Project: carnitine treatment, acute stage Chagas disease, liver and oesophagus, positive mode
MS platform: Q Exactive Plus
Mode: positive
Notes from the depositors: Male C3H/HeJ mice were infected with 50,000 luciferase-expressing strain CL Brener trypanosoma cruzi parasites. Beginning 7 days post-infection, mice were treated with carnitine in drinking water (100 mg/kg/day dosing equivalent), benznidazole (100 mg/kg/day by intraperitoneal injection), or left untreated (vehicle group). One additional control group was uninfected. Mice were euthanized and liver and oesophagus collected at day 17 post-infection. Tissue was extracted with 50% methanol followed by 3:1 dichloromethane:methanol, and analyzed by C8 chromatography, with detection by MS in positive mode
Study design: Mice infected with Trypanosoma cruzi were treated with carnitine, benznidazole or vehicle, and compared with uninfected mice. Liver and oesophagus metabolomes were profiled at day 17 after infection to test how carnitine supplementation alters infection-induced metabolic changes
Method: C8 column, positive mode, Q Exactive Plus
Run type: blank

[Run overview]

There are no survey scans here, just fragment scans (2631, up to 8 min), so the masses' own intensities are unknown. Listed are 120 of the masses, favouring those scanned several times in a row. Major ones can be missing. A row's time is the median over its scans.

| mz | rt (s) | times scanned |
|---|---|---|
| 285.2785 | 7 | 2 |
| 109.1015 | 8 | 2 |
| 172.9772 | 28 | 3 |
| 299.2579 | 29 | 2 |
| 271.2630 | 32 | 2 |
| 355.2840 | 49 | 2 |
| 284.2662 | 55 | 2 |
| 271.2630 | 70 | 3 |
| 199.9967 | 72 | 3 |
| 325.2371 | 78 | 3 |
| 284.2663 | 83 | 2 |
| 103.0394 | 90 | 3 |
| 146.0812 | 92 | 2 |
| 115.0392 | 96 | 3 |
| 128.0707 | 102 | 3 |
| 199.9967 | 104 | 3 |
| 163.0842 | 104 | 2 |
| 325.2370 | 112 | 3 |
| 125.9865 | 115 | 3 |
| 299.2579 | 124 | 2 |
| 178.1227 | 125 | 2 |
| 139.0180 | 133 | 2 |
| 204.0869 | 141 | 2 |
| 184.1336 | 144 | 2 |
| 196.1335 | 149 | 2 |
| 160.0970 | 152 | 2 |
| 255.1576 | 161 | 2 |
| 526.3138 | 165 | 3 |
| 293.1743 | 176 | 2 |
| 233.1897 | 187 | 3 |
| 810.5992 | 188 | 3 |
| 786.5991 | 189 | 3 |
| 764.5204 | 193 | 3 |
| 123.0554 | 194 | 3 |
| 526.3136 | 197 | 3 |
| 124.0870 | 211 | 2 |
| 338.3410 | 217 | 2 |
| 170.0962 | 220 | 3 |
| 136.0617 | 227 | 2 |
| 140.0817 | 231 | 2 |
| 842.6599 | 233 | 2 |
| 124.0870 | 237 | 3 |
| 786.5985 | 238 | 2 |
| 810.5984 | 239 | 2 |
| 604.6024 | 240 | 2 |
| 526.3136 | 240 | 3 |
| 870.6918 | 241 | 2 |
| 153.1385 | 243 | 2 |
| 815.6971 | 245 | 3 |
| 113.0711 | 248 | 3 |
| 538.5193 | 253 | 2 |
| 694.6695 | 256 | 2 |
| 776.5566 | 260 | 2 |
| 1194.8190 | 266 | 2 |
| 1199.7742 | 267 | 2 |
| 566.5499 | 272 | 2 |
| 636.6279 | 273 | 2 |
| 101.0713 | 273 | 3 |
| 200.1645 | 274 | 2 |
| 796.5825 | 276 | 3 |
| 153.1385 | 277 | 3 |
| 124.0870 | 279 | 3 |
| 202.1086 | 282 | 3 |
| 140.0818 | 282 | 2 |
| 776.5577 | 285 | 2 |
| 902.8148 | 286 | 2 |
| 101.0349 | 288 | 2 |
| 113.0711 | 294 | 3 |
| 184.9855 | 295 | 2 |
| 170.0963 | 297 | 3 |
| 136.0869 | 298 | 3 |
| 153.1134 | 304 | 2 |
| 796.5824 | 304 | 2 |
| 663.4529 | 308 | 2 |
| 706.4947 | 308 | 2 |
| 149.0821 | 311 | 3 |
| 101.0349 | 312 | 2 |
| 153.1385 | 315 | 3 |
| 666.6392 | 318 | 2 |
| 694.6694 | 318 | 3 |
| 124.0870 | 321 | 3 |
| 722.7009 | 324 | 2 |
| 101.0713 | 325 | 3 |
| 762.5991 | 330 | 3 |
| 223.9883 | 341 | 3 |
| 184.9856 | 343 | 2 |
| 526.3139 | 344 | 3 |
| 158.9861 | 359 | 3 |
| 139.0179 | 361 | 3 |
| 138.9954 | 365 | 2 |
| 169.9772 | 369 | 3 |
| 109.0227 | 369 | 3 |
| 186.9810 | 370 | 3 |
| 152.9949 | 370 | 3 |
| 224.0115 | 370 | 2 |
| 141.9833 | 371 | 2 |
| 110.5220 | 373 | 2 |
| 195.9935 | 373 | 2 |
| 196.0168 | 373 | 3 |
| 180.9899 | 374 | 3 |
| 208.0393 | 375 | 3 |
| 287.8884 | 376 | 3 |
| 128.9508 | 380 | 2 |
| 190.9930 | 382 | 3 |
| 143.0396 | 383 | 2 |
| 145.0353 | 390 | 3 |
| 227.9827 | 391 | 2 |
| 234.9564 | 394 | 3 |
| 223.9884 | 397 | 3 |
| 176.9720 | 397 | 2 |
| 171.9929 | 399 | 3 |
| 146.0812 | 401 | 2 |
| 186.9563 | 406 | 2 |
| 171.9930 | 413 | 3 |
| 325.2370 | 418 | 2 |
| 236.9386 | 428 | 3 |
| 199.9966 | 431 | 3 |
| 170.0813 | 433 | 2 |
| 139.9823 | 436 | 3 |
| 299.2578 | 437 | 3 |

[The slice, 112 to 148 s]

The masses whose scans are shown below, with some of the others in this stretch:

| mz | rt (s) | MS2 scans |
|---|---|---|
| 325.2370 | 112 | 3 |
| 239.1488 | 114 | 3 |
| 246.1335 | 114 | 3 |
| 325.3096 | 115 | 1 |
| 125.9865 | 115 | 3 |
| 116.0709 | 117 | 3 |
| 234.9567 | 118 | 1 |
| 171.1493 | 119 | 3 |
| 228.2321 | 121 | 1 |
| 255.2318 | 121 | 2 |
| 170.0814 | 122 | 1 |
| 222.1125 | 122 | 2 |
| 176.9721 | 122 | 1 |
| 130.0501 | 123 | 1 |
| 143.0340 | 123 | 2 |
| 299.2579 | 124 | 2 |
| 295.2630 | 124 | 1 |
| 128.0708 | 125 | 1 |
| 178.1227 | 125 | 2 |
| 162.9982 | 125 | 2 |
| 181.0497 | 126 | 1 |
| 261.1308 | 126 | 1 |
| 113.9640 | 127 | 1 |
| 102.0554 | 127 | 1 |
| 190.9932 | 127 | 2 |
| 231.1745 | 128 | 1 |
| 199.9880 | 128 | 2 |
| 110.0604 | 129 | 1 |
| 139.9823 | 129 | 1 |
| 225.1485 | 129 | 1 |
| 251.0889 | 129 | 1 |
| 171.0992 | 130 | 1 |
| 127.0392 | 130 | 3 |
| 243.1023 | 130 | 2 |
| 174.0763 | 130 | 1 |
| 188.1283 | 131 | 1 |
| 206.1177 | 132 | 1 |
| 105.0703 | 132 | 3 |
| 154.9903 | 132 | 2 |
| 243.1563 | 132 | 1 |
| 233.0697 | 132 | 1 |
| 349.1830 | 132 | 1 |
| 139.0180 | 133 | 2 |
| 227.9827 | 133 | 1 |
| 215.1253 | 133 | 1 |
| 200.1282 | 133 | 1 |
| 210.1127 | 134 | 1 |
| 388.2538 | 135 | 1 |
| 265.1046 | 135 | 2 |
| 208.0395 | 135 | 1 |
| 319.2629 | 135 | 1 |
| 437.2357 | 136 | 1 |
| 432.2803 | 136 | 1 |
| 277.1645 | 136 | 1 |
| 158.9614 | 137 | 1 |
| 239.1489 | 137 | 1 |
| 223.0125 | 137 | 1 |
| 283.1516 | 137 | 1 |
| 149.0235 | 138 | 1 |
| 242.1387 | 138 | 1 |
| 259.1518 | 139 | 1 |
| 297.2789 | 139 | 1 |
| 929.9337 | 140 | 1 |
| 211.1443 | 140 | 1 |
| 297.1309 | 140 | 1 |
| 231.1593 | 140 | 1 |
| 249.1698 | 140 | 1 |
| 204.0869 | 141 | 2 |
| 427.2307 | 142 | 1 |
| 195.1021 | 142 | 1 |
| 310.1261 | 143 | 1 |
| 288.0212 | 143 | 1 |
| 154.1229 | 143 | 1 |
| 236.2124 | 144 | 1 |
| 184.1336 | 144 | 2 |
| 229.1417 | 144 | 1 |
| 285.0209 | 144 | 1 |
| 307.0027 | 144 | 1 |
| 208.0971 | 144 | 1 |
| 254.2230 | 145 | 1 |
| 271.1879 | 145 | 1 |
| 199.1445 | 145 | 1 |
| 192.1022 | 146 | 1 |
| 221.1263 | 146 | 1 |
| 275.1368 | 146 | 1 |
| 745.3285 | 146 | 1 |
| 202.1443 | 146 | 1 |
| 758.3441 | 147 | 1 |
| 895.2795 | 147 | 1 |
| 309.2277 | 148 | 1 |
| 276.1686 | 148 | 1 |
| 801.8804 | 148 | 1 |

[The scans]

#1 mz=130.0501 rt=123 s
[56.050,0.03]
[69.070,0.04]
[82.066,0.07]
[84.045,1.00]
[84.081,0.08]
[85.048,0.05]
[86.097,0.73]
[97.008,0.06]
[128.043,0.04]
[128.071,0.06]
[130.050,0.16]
[M+H]+ of C5H7NO3; probably Pyroglutamic acid, O=C1CCC(C(=O)O)N1 or a near isomer. (p = 0.77). Likely class: Carboxylic acids and derivatives.
Candidates for C5H7NO3 [M+H]+, with the chance of each:
  Pyroglutamic acid, O=C1CCC(C(=O)O)N1 (39%)
  4-hydroxy-2,3-dihydro-1H-pyrrole-2-carboxylic acid, O=C(O)C1CC(O)=CN1 (3%)
  not listed (58%)
Fragment ions:
  130.050 = C5H8NO3+ precursor
  84.045 = C4H6NO+

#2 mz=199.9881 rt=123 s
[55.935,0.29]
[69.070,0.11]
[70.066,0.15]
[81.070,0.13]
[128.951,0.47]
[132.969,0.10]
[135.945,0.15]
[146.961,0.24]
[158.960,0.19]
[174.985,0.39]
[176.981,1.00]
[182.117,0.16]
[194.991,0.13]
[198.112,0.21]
Reads as inorganic or metal-containing ion. This scan alone may not settle the call. (p = 0.78)

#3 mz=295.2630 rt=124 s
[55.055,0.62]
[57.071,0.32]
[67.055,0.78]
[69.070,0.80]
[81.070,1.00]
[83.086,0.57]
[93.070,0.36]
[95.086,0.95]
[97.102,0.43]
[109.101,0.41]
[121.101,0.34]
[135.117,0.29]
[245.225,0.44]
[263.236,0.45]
A weak lead: FA 18:1;O methyl ester, C19H36O3, [M+H-H2O]+. (p = 0.65).
Fragment ions:
  135.117 = C10H15+
  121.101 = C9H13+
  109.101 = C8H13+
  97.102 = C7H13+
  95.086 = C7H11+
  93.070 = C7H9+
  83.086 = C6H11+
  81.070 = C6H9+
  69.070 = C5H9+
  67.055 = C5H7+
  57.071 = C4H9+
  55.055 = C4H7+

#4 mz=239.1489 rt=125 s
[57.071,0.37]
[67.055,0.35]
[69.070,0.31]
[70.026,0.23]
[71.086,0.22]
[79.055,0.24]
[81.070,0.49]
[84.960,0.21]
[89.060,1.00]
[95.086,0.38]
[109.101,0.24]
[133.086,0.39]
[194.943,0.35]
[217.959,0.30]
Fragments with one fitting formula: 133.086 C6H13O3+, 89.060 C4H9O2+, 71.086 C5H11+, 69.070 C5H9+, 67.055 C5H7+, 57.071 C4H9+. Commonly read as 133.086 (polyethylene glycol unit), 89.060 (polyethylene glycol unit), though other structures fit.

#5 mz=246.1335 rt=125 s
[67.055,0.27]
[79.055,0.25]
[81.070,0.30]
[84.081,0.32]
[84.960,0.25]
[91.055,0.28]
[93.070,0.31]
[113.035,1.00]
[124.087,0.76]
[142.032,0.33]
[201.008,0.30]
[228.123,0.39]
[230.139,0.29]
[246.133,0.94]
Ion formula C11H20NO5+; adduct and structure open. This ion alone may not settle the call. (p = 0.93).
Fragment ions:
  246.133 = C11H20NO5+ precursor
  228.123 = C11H18NO4+
  93.070 = C7H9+
  91.055 = C7H7+
  84.081 = C5H10N+
  81.070 = C6H9+
  79.055 = C6H7+
  67.055 = C5H7+

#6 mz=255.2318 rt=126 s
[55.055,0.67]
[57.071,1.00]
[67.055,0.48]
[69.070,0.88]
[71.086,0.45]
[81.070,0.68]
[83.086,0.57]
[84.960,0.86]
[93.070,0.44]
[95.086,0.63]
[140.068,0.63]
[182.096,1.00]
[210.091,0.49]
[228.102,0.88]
Fragments with one fitting formula: 95.086 C7H11+, 83.086 C6H11+, 81.070 C6H9+, 71.086 C5H11+, 69.070 C5H9+, 67.055 C5H7+, 57.071 C4H9+, 55.055 C4H7+.

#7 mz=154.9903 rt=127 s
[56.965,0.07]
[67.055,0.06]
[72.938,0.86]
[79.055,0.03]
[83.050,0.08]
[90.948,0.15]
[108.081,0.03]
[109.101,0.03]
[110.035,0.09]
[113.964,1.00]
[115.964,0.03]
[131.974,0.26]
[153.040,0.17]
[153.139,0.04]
Reads as iron adduct ion (FeC4H7N2O+). (p = 0.94)

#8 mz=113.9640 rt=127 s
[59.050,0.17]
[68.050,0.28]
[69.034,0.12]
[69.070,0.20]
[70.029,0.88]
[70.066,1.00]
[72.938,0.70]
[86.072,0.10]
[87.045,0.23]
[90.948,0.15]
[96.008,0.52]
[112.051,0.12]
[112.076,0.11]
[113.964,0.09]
Reads as iron adduct ion (FeC2H4NO+). This scan alone may not settle the call. (p = 0.95)

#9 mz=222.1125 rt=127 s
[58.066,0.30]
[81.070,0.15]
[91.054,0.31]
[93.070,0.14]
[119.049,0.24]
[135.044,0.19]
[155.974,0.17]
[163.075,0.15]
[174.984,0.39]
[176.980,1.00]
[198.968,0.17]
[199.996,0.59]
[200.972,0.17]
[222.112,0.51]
Tentative composition C12H16NO3+. This scan alone may not settle the call. Some main peaks are unassigned, so the spectrum may be mixed.

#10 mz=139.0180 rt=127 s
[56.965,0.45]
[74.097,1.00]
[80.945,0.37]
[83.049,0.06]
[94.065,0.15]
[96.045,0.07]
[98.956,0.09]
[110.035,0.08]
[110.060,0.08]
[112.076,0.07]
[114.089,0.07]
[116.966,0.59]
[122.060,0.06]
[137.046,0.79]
Reads as inorganic or metal-containing ion. This scan alone may not settle the call. (p = 0.78)

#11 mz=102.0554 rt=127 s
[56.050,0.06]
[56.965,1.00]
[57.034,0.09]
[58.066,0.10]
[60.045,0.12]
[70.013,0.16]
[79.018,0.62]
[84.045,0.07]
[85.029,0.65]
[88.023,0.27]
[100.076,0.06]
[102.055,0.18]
Tentative composition C4H8NO2+. Some main peaks are unassigned, so the spectrum may be mixed.

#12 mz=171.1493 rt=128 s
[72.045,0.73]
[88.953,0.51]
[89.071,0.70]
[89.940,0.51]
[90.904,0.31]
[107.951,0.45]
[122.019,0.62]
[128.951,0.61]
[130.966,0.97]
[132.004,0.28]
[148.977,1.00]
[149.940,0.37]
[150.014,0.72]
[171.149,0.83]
Ion formula C9H19N2O+; adduct and structure open. Some main peaks are unassigned, so the spectrum may be mixed.

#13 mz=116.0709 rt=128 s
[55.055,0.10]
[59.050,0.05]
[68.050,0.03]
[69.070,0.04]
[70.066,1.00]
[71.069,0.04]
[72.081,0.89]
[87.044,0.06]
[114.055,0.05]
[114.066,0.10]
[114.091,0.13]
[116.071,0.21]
Tentatively Proline, O=C(O)C1CCCN1 (C5H9NO2, [M+H]+). (p = 0.68).
Candidates for C5H9NO2 [M+H]+, with the chance of each:
  Proline, O=C(O)C1CCCN1 (68%)
  2-imino-3-methylbutanoic acid, CC(C)C(=N)C(=O)O (4%)
  2-(prop-1-enylamino)acetic acid, CC=CNCC(=O)O (3%)
  not listed (25%)
Fragment ions:
  116.071 = C5H10NO2+ precursor
  87.044 = C4H7O2+
  72.081 = C4H10N+
  70.066 = C4H8N+
  59.050 = C3H7O+
  55.055 = C4H7+

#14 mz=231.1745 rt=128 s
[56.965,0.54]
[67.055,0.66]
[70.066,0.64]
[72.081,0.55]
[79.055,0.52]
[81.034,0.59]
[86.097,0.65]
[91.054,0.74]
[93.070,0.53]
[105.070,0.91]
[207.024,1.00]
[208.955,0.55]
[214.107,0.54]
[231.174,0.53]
Fragments with one fitting formula: 105.070 C8H9+, 93.070 C7H9+, 91.054 C7H7+, 81.034 C5H5O+, 79.055 C6H7+, 67.055 C5H7+. Commonly read as 91.054 (benzyl or tropylium), though other structures fit.

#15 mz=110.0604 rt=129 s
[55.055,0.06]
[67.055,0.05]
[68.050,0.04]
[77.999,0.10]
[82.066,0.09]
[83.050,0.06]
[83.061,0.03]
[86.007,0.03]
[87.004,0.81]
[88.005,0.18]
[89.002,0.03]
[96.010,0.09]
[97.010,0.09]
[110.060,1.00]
Likely formula C6H7NO ([M+H]+, ion C6H8NO+).

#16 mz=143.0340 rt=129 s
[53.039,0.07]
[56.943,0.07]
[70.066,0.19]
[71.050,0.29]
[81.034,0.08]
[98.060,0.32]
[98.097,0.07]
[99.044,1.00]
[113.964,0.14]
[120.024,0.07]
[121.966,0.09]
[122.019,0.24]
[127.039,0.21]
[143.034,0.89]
Neutral losses: CO2 to 99.044. Fragments with one fitting formula: 127.039 C6H7O3+, 99.044 C5H7O2+, 81.034 C5H5O+, 71.050 C4H7O+, 53.039 C4H5+.

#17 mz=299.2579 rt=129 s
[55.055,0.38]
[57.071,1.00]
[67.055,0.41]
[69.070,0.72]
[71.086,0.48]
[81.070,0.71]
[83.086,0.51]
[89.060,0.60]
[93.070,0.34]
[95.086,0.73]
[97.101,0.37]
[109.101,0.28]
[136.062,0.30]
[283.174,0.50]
Fragments with one fitting formula: 109.101 C8H13+, 97.101 C7H13+, 95.086 C7H11+, 93.070 C7H9+, 89.060 C4H9O2+, 83.086 C6H11+, 81.070 C6H9+, 71.086 C5H11+, 69.070 C5H9+, 67.055 C5H7+, 57.071 C4H9+, 55.055 C4H7+. Commonly read as 89.060 (polyethylene glycol unit), though other structures fit.

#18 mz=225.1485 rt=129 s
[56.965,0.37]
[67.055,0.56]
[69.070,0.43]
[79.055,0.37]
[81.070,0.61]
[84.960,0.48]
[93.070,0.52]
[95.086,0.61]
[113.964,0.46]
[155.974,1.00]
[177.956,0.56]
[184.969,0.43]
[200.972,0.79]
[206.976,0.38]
Tentative composition C13H21O3+. This scan alone may not settle the call.

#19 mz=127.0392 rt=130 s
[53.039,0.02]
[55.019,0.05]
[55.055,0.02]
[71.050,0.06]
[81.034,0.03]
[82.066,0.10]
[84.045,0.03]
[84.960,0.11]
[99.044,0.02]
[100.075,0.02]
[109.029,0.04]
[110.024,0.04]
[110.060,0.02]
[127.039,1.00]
Tentative composition C6H7O3+.

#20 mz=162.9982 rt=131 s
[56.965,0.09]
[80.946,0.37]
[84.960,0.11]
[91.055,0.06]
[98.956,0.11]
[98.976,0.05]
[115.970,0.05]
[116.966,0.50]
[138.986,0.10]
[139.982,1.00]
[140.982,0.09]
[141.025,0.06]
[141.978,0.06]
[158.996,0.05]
Reads as inorganic or metal-containing ion. (p = 0.80)

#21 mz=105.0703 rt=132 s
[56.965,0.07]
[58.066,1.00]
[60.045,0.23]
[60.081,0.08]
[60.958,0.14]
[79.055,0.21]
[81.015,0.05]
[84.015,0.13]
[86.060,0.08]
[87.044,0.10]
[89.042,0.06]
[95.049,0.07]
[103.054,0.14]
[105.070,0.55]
Fragments with one fitting formula: 103.054 C8H7+, 79.055 C6H7+.

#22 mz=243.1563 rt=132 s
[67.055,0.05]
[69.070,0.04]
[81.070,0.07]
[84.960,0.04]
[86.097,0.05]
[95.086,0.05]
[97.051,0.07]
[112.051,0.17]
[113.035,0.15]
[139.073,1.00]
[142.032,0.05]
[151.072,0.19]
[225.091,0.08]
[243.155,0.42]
Fragments with one fitting formula: 112.051 C4H6N3O+, 97.051 C3H5N4+, 86.097 C5H12N+. Formula candidates: C9H19N6O2+, score 0.17.

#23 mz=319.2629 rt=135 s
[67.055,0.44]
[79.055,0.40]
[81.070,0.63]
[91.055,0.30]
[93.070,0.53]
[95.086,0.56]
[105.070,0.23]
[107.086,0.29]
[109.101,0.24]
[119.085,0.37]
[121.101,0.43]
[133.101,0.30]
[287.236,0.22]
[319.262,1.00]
A weak lead: FA 20:3;O methyl ester, C21H36O3, [M+H-H2O]+. (p = 0.74).
Fragment ions:
  319.262 = C21H35O2+ precursor
  133.101 = C10H13+
  121.101 = C9H13+
  119.085 = C9H11+
  109.101 = C8H13+
  107.086 = C8H11+
  105.070 = C8H9+
  95.086 = C7H11+
  93.070 = C7H9+
  91.055 = C7H7+
  81.070 = C6H9+
  79.055 = C6H7+
  67.055 = C5H7+

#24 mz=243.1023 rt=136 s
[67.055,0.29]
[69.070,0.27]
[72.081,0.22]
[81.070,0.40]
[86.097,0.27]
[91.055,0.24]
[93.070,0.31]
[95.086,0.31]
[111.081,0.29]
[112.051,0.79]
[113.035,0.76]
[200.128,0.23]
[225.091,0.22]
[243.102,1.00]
Neutral losses: H2O to 225.091. Fragments with one fitting formula: 112.051 C4H6N3O+, 111.081 C7H11O+, 95.086 C7H11+, 93.070 C7H9+, 91.055 C7H7+, 86.097 C5H12N+, 81.070 C6H9+, 72.081 C4H10N+, 69.070 C5H9+, 67.055 C5H7+. Commonly read as 91.055 (benzyl or tropylium), 86.097 (leucine or isoleucine immonium), though other structures fit.

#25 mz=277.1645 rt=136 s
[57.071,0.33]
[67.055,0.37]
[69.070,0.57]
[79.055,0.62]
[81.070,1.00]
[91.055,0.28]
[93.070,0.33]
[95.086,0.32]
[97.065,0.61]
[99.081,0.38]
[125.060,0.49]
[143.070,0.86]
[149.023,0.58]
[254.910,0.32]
Likely formula C13H24O6 ([M+H]+, ion C13H25O6+). (p = 0.94).
Fragment ions:
  143.070 = C7H11O3+
  125.060 = C7H9O2+
  99.081 = C6H11O+
  97.065 = C6H9O+
  95.086 = C7H11+
  93.070 = C7H9+
  91.055 = C7H7+
  81.070 = C6H9+
  79.055 = C6H7+
  69.070 = C5H9+
  67.055 = C5H7+
  57.071 = C4H9+

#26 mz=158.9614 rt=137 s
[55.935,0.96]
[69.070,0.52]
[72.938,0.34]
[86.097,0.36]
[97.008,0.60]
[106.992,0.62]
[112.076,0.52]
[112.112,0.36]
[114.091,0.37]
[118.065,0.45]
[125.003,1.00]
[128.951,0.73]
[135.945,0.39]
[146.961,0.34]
Reads as salt cluster ion. (p = 0.95)

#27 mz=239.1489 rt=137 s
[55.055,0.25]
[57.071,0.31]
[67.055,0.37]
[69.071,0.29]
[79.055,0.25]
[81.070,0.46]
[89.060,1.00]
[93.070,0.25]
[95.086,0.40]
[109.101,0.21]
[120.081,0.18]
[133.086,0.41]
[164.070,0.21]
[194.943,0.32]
Fragments with one fitting formula: 133.086 C6H13O3+, 120.081 C8H10N+, 89.060 C4H9O2+, 79.055 C6H7+, 69.071 C5H9+, 67.055 C5H7+, 57.071 C4H9+, 55.055 C4H7+. Commonly read as 133.086 (polyethylene glycol unit), 120.081 (phenylalanine immonium), 89.060 (polyethylene glycol unit), though other structures fit.

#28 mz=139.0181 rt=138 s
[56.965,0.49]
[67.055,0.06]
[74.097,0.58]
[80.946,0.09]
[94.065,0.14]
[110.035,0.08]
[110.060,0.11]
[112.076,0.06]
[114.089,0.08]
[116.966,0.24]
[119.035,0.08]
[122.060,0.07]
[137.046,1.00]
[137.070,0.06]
Reads as inorganic or metal-containing ion. This scan alone may not settle the call. (p = 0.78)

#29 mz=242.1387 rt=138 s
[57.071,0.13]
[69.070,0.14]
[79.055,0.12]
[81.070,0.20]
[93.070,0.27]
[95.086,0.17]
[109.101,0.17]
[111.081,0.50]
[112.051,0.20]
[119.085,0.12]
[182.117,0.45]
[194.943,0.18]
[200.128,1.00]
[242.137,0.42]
Likely formula C12H19NO4 ([M+H]+, ion C12H20NO4+). (p = 0.70).
Fragment ions:
  242.137 = C12H20NO4+ precursor
  200.128 = C10H18NO3+
  182.117 = C10H16NO2+
  119.085 = C9H11+
  111.081 = C7H11O+
  109.101 = C8H13+
  95.086 = C7H11+
  93.070 = C7H9+
  81.070 = C6H9+
  79.055 = C6H7+
  69.070 = C5H9+
  57.071 = C4H9+

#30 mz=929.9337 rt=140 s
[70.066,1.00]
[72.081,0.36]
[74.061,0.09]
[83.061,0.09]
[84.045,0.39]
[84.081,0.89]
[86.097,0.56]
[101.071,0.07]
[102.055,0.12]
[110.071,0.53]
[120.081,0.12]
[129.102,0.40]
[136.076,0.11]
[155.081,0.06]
Fragments with one fitting formula: 136.076 C8H10NO+, 129.102 C6H13N2O+, 120.081 C8H10N+, 110.071 C5H8N3+, 102.055 C4H8NO2+, 101.071 C4H9N2O+, 86.097 C5H12N+, 84.081 C5H10N+, 84.045 C4H6NO+, 83.061 C4H7N2+, 74.061 C3H8NO+, 72.081 C4H10N+, 70.066 C4H8N+. Commonly read as 110.071 (histidine immonium), 86.097 (leucine or isoleucine immonium), 84.081 (lysine or pipecolate immonium), though other structures fit.

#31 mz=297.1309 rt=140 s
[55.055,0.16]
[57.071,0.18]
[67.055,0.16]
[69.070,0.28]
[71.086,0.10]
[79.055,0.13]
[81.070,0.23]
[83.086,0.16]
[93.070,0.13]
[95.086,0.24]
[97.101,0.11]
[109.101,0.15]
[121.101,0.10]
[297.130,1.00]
Ion formula C13H22NaO6+; adduct and structure open. This ion alone may not settle the call. (p = 0.92).
Fragment ions:
  297.130 = C13H22NaO6+ precursor
  121.101 = C9H13+
  109.101 = C8H13+
  97.101 = C7H13+
  95.086 = C7H11+
  93.070 = C7H9+
  83.086 = C6H11+
  81.070 = C6H9+
  79.055 = C6H7+
  71.086 = C5H11+
  69.070 = C5H9+
  67.055 = C5H7+
  57.071 = C4H9+
  55.055 = C4H7+

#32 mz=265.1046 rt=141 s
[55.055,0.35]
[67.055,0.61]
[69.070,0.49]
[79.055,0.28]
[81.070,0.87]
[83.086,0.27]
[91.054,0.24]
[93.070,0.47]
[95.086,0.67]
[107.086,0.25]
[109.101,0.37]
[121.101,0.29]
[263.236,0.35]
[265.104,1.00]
Tentative composition C12H18NaO5+. This scan alone may not settle the call. (p = 0.67).
Fragment ions:
  265.104 = C12H18NaO5+ precursor
  121.101 = C9H13+
  109.101 = C8H13+
  107.086 = C8H11+
  95.086 = C7H11+
  93.070 = C7H9+
  91.054 = C7H7+
  83.086 = C6H11+
  81.070 = C6H9+
  79.055 = C6H7+
  69.070 = C5H9+
  67.055 = C5H7+
  55.055 = C4H7+

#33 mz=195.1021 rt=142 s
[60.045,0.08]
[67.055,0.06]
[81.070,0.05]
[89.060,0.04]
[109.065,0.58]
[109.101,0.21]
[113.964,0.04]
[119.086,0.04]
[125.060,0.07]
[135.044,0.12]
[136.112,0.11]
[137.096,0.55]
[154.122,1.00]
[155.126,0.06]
Tentative composition C11H15O3+. May be an in-source fragment. (p = 0.66).
Fragment ions:
  137.096 = C9H13O+
  135.044 = C8H7O2+
  125.060 = C7H9O2+
  119.086 = C9H11+
  109.101 = C8H13+
  109.065 = C7H9O+
  81.070 = C6H9+
  67.055 = C5H7+

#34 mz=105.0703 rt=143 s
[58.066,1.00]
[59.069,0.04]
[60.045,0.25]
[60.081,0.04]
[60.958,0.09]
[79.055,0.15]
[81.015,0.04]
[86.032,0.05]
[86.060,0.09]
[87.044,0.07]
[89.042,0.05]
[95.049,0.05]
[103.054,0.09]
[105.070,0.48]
Fragments with one fitting formula: 103.054 C8H7+, 79.055 C6H7+.

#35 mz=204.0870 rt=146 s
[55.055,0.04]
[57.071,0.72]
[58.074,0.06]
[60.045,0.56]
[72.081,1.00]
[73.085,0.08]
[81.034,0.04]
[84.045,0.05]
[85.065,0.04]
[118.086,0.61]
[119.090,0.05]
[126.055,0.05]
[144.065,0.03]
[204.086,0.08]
Ion formula C8H14NO5+; adduct and structure open. This scan alone may not settle the call. (p = 0.94).
Candidates for C8H15NO6 [M+H-H2O]+, with the chance of each:
  N-Acetyl-glucopyranosylamine, CC(=O)NC1OC(CO)C(O)C(O)C1O (8%)
  N-acetylglucosamine, CC(=O)NC1C(O)OC(CO)C(O)C1O (3%)
  not listed (89%)
Fragment ions:
  204.086 = C8H14NO5+ precursor
  126.055 = C6H8NO2+
  118.086 = C5H12NO2+
  84.045 = C4H6NO+
  81.034 = C5H5O+
  72.081 = C4H10N+
  60.045 = C2H6NO+
  57.071 = C4H9+
  55.055 = C4H7+

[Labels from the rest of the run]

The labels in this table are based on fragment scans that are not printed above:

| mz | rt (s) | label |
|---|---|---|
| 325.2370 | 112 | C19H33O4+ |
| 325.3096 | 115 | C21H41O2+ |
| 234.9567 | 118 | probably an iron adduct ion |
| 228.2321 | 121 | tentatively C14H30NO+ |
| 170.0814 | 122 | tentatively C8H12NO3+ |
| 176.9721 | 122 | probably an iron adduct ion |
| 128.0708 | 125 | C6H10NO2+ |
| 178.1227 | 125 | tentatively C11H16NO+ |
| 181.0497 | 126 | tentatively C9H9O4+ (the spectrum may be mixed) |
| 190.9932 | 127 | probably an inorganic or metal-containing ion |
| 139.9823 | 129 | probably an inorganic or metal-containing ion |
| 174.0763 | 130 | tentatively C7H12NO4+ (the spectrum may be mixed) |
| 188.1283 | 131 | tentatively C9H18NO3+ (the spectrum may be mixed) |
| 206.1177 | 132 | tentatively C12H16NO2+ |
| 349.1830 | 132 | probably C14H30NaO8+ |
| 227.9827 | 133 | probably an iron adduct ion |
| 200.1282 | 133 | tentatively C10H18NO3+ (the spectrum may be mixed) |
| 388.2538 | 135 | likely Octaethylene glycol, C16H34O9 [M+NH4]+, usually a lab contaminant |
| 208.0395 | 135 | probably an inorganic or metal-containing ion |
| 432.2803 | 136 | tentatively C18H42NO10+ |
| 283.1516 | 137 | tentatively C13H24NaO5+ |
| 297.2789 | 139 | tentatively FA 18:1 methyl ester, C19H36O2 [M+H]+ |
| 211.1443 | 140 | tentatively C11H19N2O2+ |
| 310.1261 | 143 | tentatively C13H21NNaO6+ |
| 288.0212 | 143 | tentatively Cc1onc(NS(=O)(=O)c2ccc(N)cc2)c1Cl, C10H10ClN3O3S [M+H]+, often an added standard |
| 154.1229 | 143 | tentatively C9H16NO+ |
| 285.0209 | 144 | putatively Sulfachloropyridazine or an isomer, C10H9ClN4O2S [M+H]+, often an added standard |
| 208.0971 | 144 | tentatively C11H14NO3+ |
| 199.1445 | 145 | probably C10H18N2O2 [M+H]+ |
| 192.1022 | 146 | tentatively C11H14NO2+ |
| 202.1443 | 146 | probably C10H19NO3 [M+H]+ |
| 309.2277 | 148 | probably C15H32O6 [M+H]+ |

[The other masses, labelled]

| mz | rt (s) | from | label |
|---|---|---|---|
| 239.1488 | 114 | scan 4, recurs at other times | unassigned (perhaps background, or a peak's tail) |
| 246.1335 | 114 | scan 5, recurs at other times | probably C11H20NO5+ (perhaps background, or a peak's tail) |
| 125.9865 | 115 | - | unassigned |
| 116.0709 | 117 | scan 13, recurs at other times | tentatively Proline, C5H9NO2 [M+H]+ (perhaps background, or a peak's tail) |
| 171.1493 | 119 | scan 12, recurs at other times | probably C9H19N2O+ (the spectrum may be mixed) (perhaps background, or a peak's tail) |
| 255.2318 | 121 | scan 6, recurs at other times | unassigned (perhaps background, or a peak's tail) |
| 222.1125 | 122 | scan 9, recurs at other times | tentatively C12H16NO3+ (the spectrum may be mixed) (perhaps background, or a peak's tail) |
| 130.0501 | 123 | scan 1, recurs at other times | likely Pyroglutamic acid or an isomer, C5H7NO3 [M+H]+ (perhaps background, or a peak's tail) |
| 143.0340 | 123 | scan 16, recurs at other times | unassigned (perhaps background, or a peak's tail) |
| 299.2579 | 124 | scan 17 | unassigned |
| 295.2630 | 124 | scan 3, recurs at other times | tentatively FA 18:1;O methyl ester, C19H36O3 [M+H-H2O]+ (perhaps background, or a peak's tail) |
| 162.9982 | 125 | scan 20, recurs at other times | probably an inorganic or metal-containing ion (perhaps background, or a peak's tail) |
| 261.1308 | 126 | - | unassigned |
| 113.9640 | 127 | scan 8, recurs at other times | probably an iron adduct ion (perhaps background, or a peak's tail) |
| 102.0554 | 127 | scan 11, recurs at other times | tentatively C4H8NO2+ (the spectrum may be mixed) (perhaps background, or a peak's tail) |
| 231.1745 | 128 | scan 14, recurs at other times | unassigned (perhaps background, or a peak's tail) |
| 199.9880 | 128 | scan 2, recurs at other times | probably an inorganic or metal-containing ion (perhaps background, or a peak's tail) |
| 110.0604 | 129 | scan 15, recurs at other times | probably C6H7NO [M+H]+ (perhaps background, or a peak's tail) |
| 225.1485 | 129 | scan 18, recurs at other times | tentatively C13H21O3+ (perhaps background, or a peak's tail) |
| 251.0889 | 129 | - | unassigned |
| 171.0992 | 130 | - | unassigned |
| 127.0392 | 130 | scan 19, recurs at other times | tentatively C6H7O3+ (perhaps background, or a peak's tail) |
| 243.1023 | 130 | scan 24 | unassigned |
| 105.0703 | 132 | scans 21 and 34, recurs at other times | unassigned (perhaps background, or a peak's tail) |
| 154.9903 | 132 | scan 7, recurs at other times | probably an iron adduct ion (perhaps background, or a peak's tail) |
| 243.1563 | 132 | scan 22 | unassigned |
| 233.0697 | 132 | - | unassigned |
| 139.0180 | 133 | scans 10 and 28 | probably an inorganic or metal-containing ion |
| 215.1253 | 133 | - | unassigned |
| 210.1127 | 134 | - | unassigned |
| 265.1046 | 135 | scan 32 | tentatively C12H18NaO5+ |
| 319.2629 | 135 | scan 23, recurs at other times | tentatively FA 20:3;O methyl ester, C21H36O3 [M+H-H2O]+ (perhaps background, or a peak's tail) |
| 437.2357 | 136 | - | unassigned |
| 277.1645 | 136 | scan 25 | probably C13H24O6 [M+H]+ |
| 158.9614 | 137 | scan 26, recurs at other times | probably a salt cluster ion (perhaps background, or a peak's tail) |
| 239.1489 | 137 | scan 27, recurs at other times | unassigned (perhaps background, or a peak's tail) |
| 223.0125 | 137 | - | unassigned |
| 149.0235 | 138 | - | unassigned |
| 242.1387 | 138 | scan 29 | probably C12H19NO4 [M+H]+ |
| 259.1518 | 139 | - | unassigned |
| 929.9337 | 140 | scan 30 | unassigned |
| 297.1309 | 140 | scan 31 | probably C13H22NaO6+ |
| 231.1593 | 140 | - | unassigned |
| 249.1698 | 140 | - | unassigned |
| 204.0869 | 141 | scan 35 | probably C8H14NO5+ |
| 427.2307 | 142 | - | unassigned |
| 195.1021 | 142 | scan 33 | tentatively C11H15O3+ |
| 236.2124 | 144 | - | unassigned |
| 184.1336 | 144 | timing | probably [M+H-H2O]+ of the molecule that gives 202.1443 (C10H19NO3) |
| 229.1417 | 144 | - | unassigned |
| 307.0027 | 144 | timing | probably [M+Na]+ of the molecule that gives 285.0209 (putatively Sulfachloropyridazine or an isomer), often an added standard |
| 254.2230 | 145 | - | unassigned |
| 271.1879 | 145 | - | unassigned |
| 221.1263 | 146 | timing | probably [M+Na]+ of the molecule that gives 199.1445 (C10H18N2O2) |
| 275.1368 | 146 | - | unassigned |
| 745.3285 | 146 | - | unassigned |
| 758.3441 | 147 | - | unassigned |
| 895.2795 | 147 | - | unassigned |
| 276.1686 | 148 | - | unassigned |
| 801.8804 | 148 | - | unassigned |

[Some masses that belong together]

- At 144 s, 2 masses probably come from one molecule, putatively Sulfachloropyridazine or an isomer (C10H9ClN4O2S), often an added standard: 285.0209 [M+H]+ and 307.0027 [M+Na]+.
- At 145 s, 2 masses probably come from one molecule, C10H18N2O2: 199.1445 [M+H]+ and 221.1263 [M+Na]+.
- At 146 s, 2 masses probably come from one molecule, C10H19NO3: 202.1443 [M+H]+ and 184.1336 [M+H-H2O]+.